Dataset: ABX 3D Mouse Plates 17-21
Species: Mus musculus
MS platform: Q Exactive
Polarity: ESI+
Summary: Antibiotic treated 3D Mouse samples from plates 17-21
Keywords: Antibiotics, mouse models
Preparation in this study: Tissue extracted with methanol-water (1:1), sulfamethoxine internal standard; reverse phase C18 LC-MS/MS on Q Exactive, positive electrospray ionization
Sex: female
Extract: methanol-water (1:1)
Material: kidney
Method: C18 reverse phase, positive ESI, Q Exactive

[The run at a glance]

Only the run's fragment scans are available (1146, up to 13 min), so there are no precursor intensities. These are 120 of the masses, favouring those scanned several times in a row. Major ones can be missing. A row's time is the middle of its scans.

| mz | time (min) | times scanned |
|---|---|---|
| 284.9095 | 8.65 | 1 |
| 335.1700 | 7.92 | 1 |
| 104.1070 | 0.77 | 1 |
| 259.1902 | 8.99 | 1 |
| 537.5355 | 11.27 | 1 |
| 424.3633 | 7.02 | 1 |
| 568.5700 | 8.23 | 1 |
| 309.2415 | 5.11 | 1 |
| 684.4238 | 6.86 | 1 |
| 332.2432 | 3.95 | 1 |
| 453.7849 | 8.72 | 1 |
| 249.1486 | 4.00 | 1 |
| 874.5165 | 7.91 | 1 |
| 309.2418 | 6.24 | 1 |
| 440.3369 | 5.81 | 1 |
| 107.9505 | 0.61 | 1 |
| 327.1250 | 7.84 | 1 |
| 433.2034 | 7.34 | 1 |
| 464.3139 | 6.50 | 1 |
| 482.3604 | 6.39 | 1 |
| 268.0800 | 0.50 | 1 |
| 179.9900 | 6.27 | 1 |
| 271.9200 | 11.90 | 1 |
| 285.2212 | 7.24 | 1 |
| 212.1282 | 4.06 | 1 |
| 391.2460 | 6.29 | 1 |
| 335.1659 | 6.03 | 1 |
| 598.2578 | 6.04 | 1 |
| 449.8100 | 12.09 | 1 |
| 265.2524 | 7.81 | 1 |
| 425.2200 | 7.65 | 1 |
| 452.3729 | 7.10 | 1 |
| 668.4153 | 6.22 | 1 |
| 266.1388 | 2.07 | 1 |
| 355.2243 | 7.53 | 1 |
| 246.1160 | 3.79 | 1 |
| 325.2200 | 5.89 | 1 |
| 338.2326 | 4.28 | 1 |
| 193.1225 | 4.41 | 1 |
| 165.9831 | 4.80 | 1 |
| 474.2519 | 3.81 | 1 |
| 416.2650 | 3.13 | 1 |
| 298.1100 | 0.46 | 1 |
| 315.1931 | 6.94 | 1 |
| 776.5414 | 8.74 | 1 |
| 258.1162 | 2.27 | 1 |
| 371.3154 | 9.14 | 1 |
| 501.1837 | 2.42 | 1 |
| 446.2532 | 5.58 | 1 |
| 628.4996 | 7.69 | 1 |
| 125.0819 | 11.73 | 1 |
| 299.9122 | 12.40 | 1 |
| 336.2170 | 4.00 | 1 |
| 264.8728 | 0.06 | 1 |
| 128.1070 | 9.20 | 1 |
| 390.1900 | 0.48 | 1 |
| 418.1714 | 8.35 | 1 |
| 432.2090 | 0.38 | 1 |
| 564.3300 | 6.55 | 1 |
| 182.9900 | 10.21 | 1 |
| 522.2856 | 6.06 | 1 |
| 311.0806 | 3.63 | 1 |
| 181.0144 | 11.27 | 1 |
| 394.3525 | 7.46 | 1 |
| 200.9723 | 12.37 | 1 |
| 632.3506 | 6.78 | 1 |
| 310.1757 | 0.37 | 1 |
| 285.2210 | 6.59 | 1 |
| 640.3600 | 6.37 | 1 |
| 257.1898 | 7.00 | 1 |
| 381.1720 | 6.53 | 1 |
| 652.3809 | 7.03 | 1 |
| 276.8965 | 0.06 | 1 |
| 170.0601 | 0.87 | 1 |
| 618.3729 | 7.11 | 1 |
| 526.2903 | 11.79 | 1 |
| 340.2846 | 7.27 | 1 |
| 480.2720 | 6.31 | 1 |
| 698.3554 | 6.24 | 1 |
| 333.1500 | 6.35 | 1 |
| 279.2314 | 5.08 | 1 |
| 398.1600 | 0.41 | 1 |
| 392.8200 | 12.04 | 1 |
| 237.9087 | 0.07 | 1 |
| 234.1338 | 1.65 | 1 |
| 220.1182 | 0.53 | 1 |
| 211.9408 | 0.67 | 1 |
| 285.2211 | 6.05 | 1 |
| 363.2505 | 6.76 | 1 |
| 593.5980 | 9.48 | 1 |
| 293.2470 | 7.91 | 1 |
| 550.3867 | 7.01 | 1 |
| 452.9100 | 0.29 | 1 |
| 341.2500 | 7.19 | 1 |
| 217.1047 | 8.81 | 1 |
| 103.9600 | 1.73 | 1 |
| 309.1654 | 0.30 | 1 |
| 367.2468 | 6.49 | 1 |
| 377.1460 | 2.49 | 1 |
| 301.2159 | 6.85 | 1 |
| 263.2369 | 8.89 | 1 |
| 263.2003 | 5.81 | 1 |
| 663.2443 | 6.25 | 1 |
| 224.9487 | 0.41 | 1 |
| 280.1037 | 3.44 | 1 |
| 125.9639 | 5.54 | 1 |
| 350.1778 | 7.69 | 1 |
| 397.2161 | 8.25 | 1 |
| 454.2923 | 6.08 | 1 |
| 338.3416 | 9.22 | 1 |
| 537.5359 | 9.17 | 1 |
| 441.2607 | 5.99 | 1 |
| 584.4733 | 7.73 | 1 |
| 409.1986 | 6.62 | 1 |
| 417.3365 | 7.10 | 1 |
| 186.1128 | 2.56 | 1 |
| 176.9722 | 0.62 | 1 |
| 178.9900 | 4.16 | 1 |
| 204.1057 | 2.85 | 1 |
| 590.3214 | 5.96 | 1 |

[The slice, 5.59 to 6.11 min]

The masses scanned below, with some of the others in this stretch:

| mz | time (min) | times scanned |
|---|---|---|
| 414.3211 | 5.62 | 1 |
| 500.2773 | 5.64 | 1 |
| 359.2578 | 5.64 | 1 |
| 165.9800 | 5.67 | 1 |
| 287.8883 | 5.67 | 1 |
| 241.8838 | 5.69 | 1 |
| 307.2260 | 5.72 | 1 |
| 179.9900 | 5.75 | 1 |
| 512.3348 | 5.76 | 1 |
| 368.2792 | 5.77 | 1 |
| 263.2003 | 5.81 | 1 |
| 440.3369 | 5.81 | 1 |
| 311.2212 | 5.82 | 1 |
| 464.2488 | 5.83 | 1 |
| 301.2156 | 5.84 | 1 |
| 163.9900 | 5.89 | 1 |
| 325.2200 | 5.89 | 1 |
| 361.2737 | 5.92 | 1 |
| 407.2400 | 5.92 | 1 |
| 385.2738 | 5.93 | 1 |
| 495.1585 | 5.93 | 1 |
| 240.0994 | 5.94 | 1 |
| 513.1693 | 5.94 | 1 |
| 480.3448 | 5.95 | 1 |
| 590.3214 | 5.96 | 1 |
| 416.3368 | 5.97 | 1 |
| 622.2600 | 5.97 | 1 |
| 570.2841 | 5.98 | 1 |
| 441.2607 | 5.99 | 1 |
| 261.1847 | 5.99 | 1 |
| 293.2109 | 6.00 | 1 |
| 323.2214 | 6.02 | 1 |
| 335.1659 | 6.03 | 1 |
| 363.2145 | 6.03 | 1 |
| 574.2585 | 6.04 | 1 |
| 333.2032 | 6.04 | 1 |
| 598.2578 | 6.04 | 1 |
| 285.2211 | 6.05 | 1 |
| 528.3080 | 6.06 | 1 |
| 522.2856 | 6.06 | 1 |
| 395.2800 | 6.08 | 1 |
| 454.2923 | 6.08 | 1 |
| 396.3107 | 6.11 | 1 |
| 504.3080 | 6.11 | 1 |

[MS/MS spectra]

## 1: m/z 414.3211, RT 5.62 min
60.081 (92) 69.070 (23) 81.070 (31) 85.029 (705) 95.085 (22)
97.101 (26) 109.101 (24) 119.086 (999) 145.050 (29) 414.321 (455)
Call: Lipid: CAR 16:1;O (C23H43NO5, [M+H]+). Only the carbons, unsaturation and extra oxygens of the chain are known.

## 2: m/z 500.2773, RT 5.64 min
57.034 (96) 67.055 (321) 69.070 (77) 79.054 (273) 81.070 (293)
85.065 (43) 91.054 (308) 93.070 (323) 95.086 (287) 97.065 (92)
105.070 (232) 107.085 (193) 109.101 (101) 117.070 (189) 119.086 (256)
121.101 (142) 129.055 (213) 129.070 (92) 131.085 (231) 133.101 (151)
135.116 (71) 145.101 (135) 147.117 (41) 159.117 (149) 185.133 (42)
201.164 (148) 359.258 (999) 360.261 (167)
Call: Level 3: LPE 20:5 | C25H42NO7P | [M+H]+.

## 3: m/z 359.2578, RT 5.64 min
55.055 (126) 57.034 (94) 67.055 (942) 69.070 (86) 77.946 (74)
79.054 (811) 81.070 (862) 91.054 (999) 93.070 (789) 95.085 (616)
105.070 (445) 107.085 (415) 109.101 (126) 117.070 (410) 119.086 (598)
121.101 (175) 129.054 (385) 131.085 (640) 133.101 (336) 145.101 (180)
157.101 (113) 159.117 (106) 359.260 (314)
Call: Composition C23H35O3+; not identified further.

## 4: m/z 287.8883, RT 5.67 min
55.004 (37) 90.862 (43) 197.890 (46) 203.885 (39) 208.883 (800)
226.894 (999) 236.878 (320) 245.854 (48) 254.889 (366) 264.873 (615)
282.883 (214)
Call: Reads as inorganic or metal-containing ion.

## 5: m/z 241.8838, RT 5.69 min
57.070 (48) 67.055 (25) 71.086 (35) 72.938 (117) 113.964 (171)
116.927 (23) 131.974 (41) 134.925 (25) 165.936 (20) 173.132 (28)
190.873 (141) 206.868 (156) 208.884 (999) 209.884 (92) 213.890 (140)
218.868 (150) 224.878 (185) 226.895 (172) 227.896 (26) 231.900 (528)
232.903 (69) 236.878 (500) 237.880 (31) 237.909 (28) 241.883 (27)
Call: Reads as inorganic or metal-containing ion.

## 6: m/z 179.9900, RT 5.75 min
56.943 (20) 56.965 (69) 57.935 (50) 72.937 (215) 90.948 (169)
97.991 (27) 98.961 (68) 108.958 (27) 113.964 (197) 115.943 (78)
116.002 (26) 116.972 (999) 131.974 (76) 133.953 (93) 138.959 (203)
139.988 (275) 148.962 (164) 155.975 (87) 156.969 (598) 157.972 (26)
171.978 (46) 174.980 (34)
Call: Reads as inorganic or metal-containing ion.

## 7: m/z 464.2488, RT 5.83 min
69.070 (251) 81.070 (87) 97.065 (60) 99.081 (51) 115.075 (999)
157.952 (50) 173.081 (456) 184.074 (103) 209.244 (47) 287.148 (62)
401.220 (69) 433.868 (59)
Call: Tentative composition C21H38NO10+.

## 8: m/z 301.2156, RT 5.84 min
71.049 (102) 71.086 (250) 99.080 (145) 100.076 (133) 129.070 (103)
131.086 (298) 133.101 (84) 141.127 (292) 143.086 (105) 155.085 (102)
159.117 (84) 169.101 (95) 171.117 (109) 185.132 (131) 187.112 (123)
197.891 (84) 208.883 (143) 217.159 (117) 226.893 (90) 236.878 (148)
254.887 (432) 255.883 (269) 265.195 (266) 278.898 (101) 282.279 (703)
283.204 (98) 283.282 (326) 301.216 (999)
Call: Mass differences fit 2 H2O to 265.195. Tentative composition C20H29O2+.

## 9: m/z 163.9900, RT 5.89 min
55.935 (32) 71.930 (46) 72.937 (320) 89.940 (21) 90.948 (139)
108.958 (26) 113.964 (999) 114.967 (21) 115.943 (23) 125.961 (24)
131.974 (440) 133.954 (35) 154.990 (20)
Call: Reads as inorganic or metal-containing ion.

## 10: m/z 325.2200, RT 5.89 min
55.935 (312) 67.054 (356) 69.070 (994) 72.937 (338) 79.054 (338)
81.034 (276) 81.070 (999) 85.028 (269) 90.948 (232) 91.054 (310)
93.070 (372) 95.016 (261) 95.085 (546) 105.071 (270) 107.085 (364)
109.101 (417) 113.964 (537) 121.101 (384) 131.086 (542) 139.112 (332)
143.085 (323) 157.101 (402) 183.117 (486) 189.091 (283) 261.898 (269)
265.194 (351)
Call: By mass alone: 121.101 C9H13+, 109.101 C8H13+, 95.085 C7H11+, 81.070 C6H9+, 69.070 C5H9+. Candidate ion formulas, none certain: C19H33O2S+, score 0.41. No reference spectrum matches.

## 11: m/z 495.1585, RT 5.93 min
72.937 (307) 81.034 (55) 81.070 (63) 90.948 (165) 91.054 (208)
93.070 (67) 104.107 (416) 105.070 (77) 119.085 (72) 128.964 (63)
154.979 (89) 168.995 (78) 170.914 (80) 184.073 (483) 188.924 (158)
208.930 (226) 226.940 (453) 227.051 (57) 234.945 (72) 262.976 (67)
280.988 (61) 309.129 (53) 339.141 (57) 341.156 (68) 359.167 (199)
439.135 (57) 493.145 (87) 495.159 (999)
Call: By mass alone: 119.085 C9H11+, 105.070 C8H9+, 104.107 C5H14NO+, 93.070 C7H9+, 91.054 C7H7+. No formula scored well. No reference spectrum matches.

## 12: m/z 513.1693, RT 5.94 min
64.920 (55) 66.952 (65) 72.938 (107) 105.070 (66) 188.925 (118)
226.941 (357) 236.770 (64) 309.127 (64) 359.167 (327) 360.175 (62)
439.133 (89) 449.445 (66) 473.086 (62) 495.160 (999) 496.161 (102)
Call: Mass differences fit H2O to 495.160. By mass alone: 105.070 C8H9+. No formula scored well. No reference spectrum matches.

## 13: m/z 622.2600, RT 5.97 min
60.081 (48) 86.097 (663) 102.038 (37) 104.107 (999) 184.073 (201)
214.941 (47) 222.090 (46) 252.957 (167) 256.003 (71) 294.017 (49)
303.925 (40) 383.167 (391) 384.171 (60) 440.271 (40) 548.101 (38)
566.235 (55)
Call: By mass alone: 104.107 C5H14NO+, 86.097 C5H12N+. No formula scored well. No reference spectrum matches.

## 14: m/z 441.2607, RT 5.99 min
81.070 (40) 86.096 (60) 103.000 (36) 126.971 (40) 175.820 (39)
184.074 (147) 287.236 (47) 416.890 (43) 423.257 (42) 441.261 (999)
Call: By mass alone: 86.096 C5H12N+, 81.070 C6H9+. No formula scored well. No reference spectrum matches.

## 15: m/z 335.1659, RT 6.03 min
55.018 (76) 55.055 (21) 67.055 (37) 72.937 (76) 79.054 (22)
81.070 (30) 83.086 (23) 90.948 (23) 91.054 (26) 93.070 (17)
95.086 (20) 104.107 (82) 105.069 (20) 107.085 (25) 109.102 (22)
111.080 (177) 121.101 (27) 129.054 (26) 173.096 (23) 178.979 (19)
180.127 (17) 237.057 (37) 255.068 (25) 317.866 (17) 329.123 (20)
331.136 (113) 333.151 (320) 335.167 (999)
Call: By mass alone: 111.080 C7H11O+, 104.107 C5H14NO+, 81.070 C6H9+, 67.055 C5H7+, 55.018 C3H3O+. No formula scored well. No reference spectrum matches.

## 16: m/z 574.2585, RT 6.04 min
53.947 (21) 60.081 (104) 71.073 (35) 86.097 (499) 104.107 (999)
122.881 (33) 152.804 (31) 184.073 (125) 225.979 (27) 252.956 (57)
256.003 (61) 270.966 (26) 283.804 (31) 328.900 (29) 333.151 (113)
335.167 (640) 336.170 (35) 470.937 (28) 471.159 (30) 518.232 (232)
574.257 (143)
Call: By mass alone: 104.107 C5H14NO+, 86.097 C5H12N+, 60.081 C3H10N+. No formula scored well. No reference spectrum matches.

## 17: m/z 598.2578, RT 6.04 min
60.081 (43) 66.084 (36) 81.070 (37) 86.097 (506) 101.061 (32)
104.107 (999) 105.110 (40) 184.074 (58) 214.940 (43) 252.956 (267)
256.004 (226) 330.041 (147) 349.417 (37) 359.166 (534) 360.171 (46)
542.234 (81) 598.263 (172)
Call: By mass alone: 104.107 C5H14NO+, 86.097 C5H12N+. No formula scored well. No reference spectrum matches.

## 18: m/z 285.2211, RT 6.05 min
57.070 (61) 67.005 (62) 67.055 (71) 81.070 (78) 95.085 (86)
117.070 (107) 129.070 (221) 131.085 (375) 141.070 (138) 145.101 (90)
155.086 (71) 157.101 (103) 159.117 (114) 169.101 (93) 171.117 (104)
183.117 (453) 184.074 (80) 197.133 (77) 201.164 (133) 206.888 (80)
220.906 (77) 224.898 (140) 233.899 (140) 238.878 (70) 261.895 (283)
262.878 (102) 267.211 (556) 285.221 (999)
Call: Mass differences fit H2O to 267.211. Composition C20H29O+; not identified further. A better scan would help confirm this.

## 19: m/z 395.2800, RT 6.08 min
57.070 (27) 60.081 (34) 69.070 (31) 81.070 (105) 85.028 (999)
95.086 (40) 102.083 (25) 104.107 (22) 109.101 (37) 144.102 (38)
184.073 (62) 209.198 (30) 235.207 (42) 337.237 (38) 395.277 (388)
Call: By mass alone: 85.028 C4H5O2+, 81.070 C6H9+. Candidate ion formulas, none certain: C23H39O5+, score 0.68. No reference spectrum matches.

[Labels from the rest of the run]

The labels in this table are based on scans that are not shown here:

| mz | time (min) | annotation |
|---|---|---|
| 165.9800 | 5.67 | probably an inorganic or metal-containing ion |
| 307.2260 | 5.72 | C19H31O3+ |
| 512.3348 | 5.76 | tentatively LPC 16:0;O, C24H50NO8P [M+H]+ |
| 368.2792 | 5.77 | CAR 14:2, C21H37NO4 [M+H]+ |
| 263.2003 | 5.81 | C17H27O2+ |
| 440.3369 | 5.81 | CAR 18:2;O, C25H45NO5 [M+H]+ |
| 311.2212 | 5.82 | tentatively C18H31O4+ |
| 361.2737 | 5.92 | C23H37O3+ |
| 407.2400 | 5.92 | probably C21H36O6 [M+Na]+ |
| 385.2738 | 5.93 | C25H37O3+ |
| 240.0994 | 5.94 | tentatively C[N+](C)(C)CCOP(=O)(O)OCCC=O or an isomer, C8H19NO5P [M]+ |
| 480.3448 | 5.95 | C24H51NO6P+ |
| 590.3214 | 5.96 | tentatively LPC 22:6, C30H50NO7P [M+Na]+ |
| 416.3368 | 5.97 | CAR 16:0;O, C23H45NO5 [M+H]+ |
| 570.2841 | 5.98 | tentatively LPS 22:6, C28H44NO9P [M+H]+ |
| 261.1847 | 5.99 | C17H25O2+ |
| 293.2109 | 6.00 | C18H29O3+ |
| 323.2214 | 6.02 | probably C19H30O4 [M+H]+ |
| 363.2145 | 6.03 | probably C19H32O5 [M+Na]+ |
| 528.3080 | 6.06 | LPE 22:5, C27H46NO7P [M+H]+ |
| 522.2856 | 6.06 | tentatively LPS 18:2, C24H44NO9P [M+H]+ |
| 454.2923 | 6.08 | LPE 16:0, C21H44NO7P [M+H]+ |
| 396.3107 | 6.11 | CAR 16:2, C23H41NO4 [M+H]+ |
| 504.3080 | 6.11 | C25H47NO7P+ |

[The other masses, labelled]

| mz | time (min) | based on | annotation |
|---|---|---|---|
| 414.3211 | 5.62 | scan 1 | CAR 16:1;O, C23H43NO5 [M+H]+ |
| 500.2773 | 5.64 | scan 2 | LPE 20:5, C25H42NO7P [M+H]+ |
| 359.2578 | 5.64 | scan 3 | C23H35O3+ |
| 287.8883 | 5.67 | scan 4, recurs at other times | probably an inorganic or metal-containing ion (perhaps background, or a peak's tail) |
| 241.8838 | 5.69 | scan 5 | probably an inorganic or metal-containing ion |
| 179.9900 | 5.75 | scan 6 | probably an inorganic or metal-containing ion |
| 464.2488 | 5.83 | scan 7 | tentatively C21H38NO10+ |
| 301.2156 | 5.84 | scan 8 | tentatively C20H29O2+ |
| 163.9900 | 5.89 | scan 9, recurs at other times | probably an inorganic or metal-containing ion (perhaps background, or a peak's tail) |
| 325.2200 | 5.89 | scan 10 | unassigned |
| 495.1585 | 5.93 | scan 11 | unassigned |
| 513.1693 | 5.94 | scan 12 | unassigned |
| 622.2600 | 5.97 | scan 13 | unassigned |
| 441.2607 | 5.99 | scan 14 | unassigned |
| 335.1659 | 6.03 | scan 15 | unassigned |
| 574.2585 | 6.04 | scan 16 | unassigned |
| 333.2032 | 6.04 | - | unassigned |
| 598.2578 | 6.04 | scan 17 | unassigned |
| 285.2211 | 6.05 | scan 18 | probably C20H29O+ |
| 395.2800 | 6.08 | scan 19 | unassigned |